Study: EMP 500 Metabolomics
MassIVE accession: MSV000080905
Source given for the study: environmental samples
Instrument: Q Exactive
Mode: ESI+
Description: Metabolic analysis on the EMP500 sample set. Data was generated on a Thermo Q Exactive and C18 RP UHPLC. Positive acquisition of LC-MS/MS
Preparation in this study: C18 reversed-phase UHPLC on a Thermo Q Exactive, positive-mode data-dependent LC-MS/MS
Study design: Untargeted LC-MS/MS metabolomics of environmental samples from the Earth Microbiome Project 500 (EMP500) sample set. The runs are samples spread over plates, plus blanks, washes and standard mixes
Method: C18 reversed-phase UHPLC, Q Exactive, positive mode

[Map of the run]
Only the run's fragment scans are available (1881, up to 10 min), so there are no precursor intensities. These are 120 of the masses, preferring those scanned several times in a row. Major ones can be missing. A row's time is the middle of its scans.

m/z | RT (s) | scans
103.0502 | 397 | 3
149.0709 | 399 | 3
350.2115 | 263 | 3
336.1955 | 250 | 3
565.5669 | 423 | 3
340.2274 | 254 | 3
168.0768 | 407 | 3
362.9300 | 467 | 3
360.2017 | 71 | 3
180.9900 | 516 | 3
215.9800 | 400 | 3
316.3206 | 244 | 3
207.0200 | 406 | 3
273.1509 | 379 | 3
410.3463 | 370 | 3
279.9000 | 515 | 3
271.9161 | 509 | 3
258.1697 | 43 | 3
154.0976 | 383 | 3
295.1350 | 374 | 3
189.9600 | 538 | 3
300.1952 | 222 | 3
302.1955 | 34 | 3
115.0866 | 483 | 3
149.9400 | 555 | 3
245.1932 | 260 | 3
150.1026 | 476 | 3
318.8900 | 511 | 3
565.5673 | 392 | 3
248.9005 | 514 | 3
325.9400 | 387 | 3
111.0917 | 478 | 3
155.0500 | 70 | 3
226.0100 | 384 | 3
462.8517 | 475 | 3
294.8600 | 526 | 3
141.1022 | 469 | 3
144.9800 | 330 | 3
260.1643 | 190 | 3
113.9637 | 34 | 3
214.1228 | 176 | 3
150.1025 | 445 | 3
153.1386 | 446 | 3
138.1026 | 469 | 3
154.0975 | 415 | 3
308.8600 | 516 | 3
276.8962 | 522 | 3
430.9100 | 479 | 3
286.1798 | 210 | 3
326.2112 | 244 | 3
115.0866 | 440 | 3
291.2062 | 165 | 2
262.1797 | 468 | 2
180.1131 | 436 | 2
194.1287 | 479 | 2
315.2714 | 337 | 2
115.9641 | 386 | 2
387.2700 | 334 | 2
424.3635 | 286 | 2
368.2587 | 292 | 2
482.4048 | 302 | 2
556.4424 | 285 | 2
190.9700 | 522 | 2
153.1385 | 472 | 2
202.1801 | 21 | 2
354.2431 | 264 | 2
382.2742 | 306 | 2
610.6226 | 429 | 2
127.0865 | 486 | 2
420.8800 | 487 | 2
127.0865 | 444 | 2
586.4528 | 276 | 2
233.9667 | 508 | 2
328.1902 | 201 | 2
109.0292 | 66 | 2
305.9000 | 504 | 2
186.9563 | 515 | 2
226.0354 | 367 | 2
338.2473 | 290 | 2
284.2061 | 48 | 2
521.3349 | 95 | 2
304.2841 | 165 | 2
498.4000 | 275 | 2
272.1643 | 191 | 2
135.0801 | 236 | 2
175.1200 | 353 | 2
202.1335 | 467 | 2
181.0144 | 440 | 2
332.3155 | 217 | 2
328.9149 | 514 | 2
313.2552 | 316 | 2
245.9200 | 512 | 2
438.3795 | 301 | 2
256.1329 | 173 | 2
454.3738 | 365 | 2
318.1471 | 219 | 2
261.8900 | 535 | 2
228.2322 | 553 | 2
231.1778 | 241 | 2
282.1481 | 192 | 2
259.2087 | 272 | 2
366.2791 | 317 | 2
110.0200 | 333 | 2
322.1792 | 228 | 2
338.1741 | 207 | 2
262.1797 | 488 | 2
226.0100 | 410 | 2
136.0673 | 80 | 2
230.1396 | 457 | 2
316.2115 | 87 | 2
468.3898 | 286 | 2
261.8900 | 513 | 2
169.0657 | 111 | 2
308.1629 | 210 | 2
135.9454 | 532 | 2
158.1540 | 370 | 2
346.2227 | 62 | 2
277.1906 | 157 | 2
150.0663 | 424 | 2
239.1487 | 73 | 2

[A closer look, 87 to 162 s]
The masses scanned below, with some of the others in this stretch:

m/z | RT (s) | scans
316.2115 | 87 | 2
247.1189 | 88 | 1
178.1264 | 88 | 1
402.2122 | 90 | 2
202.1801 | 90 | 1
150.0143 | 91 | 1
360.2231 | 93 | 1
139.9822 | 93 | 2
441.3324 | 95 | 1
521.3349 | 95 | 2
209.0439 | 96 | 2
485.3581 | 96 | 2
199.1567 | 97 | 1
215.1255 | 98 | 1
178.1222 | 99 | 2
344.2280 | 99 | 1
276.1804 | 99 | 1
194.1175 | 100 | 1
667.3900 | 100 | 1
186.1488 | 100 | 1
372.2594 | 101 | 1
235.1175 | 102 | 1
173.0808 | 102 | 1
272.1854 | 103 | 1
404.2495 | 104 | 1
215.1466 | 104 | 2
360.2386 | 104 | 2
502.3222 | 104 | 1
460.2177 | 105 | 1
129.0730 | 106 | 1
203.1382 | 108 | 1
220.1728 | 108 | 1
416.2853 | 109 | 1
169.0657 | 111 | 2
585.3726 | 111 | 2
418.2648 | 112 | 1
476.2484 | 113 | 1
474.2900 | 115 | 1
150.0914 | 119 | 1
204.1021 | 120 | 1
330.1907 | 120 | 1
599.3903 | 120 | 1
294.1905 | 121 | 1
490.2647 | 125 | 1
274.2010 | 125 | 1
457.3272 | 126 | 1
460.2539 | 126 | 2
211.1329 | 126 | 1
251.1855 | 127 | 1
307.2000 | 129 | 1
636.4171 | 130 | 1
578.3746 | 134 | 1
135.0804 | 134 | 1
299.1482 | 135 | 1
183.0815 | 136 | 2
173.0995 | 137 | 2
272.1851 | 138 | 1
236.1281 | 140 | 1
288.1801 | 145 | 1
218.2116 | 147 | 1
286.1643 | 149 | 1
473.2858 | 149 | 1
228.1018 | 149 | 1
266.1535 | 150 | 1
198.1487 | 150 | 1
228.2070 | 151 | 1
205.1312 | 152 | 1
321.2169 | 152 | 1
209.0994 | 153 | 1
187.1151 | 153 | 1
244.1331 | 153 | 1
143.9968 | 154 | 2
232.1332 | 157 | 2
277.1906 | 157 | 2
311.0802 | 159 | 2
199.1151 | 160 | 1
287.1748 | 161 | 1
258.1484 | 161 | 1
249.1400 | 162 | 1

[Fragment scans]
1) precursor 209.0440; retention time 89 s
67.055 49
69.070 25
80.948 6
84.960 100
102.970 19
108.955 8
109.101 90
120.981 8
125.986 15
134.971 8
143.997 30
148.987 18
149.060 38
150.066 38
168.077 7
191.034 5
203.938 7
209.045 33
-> Tentative composition C10H9O5+. Another ion of the same compound would help confirm this. Much of the strong signal is not assigned to this ion.

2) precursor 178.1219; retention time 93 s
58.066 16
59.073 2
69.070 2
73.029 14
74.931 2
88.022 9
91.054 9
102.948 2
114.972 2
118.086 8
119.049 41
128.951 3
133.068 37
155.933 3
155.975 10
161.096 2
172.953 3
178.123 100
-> Precursor loses C3H9N to 119.049. Composition C11H16NO+; not identified further.

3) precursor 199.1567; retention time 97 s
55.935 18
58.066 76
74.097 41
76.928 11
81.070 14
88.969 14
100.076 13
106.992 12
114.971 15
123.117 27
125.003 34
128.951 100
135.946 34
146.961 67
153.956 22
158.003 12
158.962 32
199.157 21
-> Low-mass fragments fit 123.117 C9H15+, 100.076 C5H10NO+, 74.097 C4H12N+, 58.066 C3H8N+.

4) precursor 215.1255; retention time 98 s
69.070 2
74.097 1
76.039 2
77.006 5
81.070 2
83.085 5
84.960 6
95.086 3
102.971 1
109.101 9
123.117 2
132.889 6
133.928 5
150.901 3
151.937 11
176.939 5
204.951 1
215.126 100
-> Reads as inorganic or metal-containing ion. This scan alone may not settle the call.

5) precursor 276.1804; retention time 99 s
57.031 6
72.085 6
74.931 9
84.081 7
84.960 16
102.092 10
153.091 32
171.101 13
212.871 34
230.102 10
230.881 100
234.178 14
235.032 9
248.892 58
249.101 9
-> Composition C13H26NO5+; not identified further. This scan alone may not settle the call. Much of the strong signal is not assigned to this ion.

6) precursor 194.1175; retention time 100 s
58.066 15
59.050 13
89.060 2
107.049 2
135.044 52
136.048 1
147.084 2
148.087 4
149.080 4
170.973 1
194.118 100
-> Precursor loses C3H9N to 135.044. Ion C11H16NO2+, likely [M]+ of C11H16NO2; structure open.
Structure candidates for C11H16NO2 [M]+, most likely first:
(4-carboxyphenyl)methyl-trimethylazanium, C[N+](C)(C)Cc1ccc(C(=O)O)cc1 (0.57)
(3-carboxyphenyl)methyl-trimethylazanium, C[N+](C)(C)Cc1cccc(C(=O)O)c1 (0.06)
not listed (0.37)

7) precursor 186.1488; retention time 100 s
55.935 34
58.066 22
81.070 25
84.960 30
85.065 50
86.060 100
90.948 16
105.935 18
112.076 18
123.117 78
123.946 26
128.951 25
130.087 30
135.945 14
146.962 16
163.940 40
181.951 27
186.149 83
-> Precursor loses C4H8 to 130.087. [M+H]+ of C10H19NO2, probably 4-hydroxy-2,2,6,6-tetramethylpiperidine-1-carbaldehyde, CC1(C)CC(O)CC(C)(C)N1C=O.
Structure candidates for C10H19NO2 [M+H]+, most likely first:
4-hydroxy-2,2,6,6-tetramethylpiperidine-1-carbaldehyde, CC1(C)CC(O)CC(C)(C)N1C=O (0.71)
not listed (0.29)

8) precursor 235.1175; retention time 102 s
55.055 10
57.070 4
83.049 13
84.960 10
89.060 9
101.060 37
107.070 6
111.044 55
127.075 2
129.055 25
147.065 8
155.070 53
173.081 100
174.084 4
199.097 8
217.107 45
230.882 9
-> Precursor loses H2O to 217.107. [M+H]+ of C10H18O6; best candidate, uncertain: 6-[2-(2-hydroxyethoxy)ethoxy]-6-oxohexanoic acid, O=C(O)CCCCC(=O)OCCOCCO. Class: Hydroxy acids and derivatives.
Structure candidates for C10H18O6 [M+H]+, most likely first:
6-[2-(2-hydroxyethoxy)ethoxy]-6-oxohexanoic acid, O=C(O)CCCCC(=O)OCCOCCO (0.53)
bis(2-hydroxyethyl) hexanedioate, O=C(CCCCC(=O)OCCO)OCCO (0.18)
not listed (0.29)

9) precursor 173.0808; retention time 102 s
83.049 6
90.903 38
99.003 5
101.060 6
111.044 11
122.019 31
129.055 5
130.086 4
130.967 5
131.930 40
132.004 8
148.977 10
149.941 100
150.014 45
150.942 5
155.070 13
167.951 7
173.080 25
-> Precursor loses H2O to 155.070. Composition C8H13O4+; not identified further. May be an in-source fragment. Much of the strong signal is not assigned to this ion.

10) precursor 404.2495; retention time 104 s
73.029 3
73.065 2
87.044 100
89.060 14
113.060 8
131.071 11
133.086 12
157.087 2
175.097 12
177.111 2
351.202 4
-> Tentative composition C16H38NO10+. Another ion of the same compound would help confirm this.

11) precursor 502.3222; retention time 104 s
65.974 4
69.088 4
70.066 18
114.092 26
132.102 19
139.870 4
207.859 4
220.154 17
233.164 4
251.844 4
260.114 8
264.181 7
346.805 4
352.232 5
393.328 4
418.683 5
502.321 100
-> Ion C22H48NO11+, likely [M+H]+ of C22H47NO11; structure open. This scan alone may not settle the call.
Structure candidates for C22H47NO11 [M+H]+, most likely first:
OCCOCCOCCOCCOCCNCCOCCOCCOCCOCCOCCO (0.07)
OCCOCCOCCOCCNCCOCCOCCOCCOCCOCCOCCO (0.05)
OCCOCCOCCOCCOCCN(CCO)CCOCCOCCOCCOCCO (in silico) (0.03)
not listed (0.85)

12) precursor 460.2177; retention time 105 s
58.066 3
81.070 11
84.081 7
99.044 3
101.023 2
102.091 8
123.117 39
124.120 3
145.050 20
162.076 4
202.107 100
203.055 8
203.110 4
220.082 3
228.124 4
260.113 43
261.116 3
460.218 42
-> Tentative composition C21H34NO10+.
Structure candidates for C21H33NO10 [M+H]+, most likely first:
CC1(C)CC(OC(=O)CCC(=O)O)CC(C)(C)N1CCOC(=O)CCC(=O)OCC(=O)O (in silico) (0.11)
not listed (0.89)

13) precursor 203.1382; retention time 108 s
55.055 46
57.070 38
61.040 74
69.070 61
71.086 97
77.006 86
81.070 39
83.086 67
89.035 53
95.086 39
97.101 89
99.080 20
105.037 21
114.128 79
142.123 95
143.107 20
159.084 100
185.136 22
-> Low-mass fragments fit 114.128 C7H16N+, 97.101 C7H13+, 83.086 C6H11+, 71.086 C5H11+, 69.070 C5H9+.

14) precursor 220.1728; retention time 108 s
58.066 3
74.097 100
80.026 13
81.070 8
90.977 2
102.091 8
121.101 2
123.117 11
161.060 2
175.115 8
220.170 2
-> Low-mass fragments fit 74.097 C4H12N+. Tentative formulas, best first: C11H26NOS+, score 0.71. If right, neutral C11H25NOS, [M+H]+.

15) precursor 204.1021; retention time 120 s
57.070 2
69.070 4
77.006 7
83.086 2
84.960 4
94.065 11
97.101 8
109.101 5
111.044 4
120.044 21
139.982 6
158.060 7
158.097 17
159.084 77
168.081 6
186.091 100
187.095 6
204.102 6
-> Precursor loses H2O to 186.091, CH2O2 to 158.097. Ion C12H14NO2+, likely [M+H]+ of C12H13NO2; structure open.

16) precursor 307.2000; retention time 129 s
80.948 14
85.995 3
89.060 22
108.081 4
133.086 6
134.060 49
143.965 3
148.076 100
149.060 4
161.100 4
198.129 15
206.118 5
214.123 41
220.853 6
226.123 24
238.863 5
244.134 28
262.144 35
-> Low-mass fragments fit 89.060 C4H9O2+. Often a marker: 89.060 (polyethylene glycol unit); isomers are possible. Tentative formulas, best first: C17H27N2O3+, score 0.15.

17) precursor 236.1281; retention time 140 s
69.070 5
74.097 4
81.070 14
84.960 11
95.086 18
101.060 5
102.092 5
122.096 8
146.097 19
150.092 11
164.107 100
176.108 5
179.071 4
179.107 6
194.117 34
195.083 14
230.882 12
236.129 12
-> Precursor loses C2H2O to 194.117. Ion C13H18NO3+, likely [M+H]+ of C13H17NO3; structure open.

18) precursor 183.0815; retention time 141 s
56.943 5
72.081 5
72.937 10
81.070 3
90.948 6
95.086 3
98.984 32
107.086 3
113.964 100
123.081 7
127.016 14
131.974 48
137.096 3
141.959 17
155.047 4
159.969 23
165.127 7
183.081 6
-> Composition C8H16NaOS+; not identified further. Another ion of the same compound would help confirm this. Much of the strong signal is not assigned to this ion.

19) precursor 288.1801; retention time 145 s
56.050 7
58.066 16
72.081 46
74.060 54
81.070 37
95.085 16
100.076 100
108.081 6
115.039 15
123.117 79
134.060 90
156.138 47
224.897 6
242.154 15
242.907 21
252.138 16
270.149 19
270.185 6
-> Precursor loses C5H8O4 to 156.138. [M+H]+ of C14H25NO5; best candidate, uncertain: COC(=O)CCC(=O)OC1CC(C)(C)N(O)C(C)(C)C1.
Structure candidates for C14H25NO5 [M+H]+, most likely first:
COC(=O)CCC(=O)OC1CC(C)(C)N(O)C(C)(C)C1 (0.70)
not listed (0.30)

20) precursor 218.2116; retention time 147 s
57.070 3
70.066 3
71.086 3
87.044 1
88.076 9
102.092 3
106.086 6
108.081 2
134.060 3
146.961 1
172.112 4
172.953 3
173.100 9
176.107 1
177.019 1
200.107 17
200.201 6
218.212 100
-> Precursor loses H2O to 200.201. Composition C12H28NO2+; not identified further.

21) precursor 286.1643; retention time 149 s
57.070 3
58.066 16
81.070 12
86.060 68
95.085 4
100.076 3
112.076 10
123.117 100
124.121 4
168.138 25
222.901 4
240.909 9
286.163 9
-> Ion C14H24NO5+, likely [M+H]+ of C14H23NO5; structure open.

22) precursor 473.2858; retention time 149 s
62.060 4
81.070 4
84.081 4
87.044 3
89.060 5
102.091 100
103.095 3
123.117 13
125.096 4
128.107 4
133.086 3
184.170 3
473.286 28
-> Tentative composition C23H41N2O8+.

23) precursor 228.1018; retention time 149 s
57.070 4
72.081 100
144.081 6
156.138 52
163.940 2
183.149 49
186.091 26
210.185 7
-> Precursor loses C2H2O to 186.091. Tentative composition C14H14NO2+. Another ion of the same compound would help confirm this.

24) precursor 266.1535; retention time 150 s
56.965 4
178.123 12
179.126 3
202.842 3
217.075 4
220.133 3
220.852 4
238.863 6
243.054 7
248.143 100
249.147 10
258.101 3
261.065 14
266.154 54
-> Precursor loses H2O to 248.143. Tentative composition C18H20NO+.

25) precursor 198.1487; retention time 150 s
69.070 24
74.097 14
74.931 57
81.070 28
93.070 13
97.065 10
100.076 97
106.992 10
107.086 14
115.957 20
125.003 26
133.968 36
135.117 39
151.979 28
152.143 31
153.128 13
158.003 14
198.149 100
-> Precursor loses CH3NO to 153.128, CH2O2 to 152.143, C3H9NO2 to 107.086. Composition C11H20NO2+; not identified further. This scan alone may not settle the call.

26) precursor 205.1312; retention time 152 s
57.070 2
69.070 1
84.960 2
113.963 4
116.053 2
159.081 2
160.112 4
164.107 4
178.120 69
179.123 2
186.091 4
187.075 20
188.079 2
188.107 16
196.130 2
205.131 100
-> Precursor loses HCN to 178.120. Composition C10H18N2NaO+; not identified further. This scan alone may not settle the call.

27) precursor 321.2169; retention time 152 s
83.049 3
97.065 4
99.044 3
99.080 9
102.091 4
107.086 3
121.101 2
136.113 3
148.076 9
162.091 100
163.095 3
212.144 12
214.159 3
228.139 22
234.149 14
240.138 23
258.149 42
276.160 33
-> Precursor loses C2H7N to 276.160. Tentative composition C18H29N2O3+.

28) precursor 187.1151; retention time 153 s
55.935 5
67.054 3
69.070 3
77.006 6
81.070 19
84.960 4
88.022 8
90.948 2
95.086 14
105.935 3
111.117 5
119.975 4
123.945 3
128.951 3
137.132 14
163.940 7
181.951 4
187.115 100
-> Ion C10H19OS+, likely [M+H]+ of C10H18OS; structure open.
Structure candidates for C10H18OS [M+H]+, most likely first:
2-hydroxysulfanyl-1,7,7-trimethylbicyclo[2.2.1]heptane, CC1(C)C2CCC1(C)C(SO)C2 (0.18)
not listed (0.82)

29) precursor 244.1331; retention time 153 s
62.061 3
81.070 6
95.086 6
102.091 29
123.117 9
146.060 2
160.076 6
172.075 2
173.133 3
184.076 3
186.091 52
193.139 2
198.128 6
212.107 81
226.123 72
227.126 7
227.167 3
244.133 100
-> Composition C15H18NO2+; not identified further.

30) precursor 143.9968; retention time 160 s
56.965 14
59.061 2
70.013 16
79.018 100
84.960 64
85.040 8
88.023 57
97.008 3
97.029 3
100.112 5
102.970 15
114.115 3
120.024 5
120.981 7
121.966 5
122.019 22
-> Low-mass fragments fit 79.018 C5H3O+.

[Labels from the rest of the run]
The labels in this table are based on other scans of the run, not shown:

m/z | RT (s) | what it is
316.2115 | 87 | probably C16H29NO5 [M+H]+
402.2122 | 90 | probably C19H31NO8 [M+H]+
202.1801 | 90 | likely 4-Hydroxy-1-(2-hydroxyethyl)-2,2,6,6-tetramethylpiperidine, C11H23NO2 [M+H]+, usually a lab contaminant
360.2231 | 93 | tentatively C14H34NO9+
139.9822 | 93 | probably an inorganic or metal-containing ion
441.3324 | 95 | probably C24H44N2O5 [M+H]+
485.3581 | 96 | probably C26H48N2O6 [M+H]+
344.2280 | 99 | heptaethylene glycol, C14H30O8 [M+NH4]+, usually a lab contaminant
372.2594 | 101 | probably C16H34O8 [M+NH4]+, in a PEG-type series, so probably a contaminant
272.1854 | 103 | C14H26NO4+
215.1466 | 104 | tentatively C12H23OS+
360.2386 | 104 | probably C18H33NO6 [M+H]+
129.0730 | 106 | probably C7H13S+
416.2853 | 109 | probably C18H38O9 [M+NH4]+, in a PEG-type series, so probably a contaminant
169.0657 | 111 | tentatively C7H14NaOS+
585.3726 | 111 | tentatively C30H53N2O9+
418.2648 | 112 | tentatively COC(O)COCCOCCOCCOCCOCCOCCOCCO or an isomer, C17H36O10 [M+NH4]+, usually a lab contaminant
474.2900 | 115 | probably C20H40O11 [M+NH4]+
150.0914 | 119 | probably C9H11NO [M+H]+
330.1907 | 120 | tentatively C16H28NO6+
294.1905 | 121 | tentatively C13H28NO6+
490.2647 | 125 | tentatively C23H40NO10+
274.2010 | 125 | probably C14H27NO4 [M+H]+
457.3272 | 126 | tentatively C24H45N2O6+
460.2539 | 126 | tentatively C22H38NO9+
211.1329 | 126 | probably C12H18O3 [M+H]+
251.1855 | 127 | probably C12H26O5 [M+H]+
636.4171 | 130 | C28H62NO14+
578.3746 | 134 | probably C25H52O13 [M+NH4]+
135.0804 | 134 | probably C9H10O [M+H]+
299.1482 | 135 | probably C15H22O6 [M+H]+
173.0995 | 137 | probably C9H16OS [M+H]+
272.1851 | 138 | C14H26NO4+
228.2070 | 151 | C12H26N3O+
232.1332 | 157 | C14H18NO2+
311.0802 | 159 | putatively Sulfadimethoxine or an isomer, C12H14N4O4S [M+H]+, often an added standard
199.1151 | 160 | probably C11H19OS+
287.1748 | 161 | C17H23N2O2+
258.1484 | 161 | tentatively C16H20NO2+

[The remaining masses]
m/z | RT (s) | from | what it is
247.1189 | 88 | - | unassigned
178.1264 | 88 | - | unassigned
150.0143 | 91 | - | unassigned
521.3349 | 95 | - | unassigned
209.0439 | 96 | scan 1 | tentatively C10H9O5+ (the spectrum may be mixed)
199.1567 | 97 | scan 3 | unassigned
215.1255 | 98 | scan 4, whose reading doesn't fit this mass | unassigned
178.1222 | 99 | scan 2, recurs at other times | probably C11H16NO+ (perhaps background, or a peak's tail)
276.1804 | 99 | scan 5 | probably C13H26NO5+ (the spectrum may be mixed)
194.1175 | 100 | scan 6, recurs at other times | probably C11H16NO2 [M]+ (perhaps background, or a peak's tail)
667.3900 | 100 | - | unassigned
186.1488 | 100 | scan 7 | likely 4-hydroxy-2,2,6,6-tetramethylpiperidine-1-carbaldehyde, C10H19NO2 [M+H]+
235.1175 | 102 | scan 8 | tentatively 6-[2-(2-hydroxyethoxy)ethoxy]-6-oxohexanoic acid, C10H18O6 [M+H]+, usually a lab contaminant
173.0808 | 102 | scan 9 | probably C8H13O4+ (the spectrum may be mixed)
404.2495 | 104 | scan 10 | tentatively C16H38NO10+
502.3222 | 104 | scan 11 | probably C22H47NO11 [M+H]+
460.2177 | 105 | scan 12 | tentatively C21H34NO10+
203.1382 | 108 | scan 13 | unassigned
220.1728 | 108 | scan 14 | unassigned
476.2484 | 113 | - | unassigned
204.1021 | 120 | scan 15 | probably C12H13NO2 [M+H]+
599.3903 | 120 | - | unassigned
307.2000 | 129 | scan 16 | unassigned
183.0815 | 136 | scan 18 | probably C8H16NaOS+ (the spectrum may be mixed)
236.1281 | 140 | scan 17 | probably C13H17NO3 [M+H]+
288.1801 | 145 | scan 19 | tentatively COC(=O)CCC(=O)OC1CC(C)(C)N(O)C(C)(C)C1, C14H25NO5 [M+H]+, usually a lab contaminant
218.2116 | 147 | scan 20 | probably C12H28NO2+
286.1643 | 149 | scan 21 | probably C14H23NO5 [M+H]+
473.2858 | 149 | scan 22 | tentatively C23H41N2O8+
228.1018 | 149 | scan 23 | tentatively C14H14NO2+
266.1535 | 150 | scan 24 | tentatively C18H20NO+
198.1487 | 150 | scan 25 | probably C11H20NO2+
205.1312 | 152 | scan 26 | probably C10H18N2NaO+
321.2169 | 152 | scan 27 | tentatively C18H29N2O3+
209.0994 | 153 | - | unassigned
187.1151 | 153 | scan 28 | probably C10H18OS [M+H]+
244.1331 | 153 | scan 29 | C15H18NO2+
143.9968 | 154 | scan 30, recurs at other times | unassigned (perhaps background, or a peak's tail)
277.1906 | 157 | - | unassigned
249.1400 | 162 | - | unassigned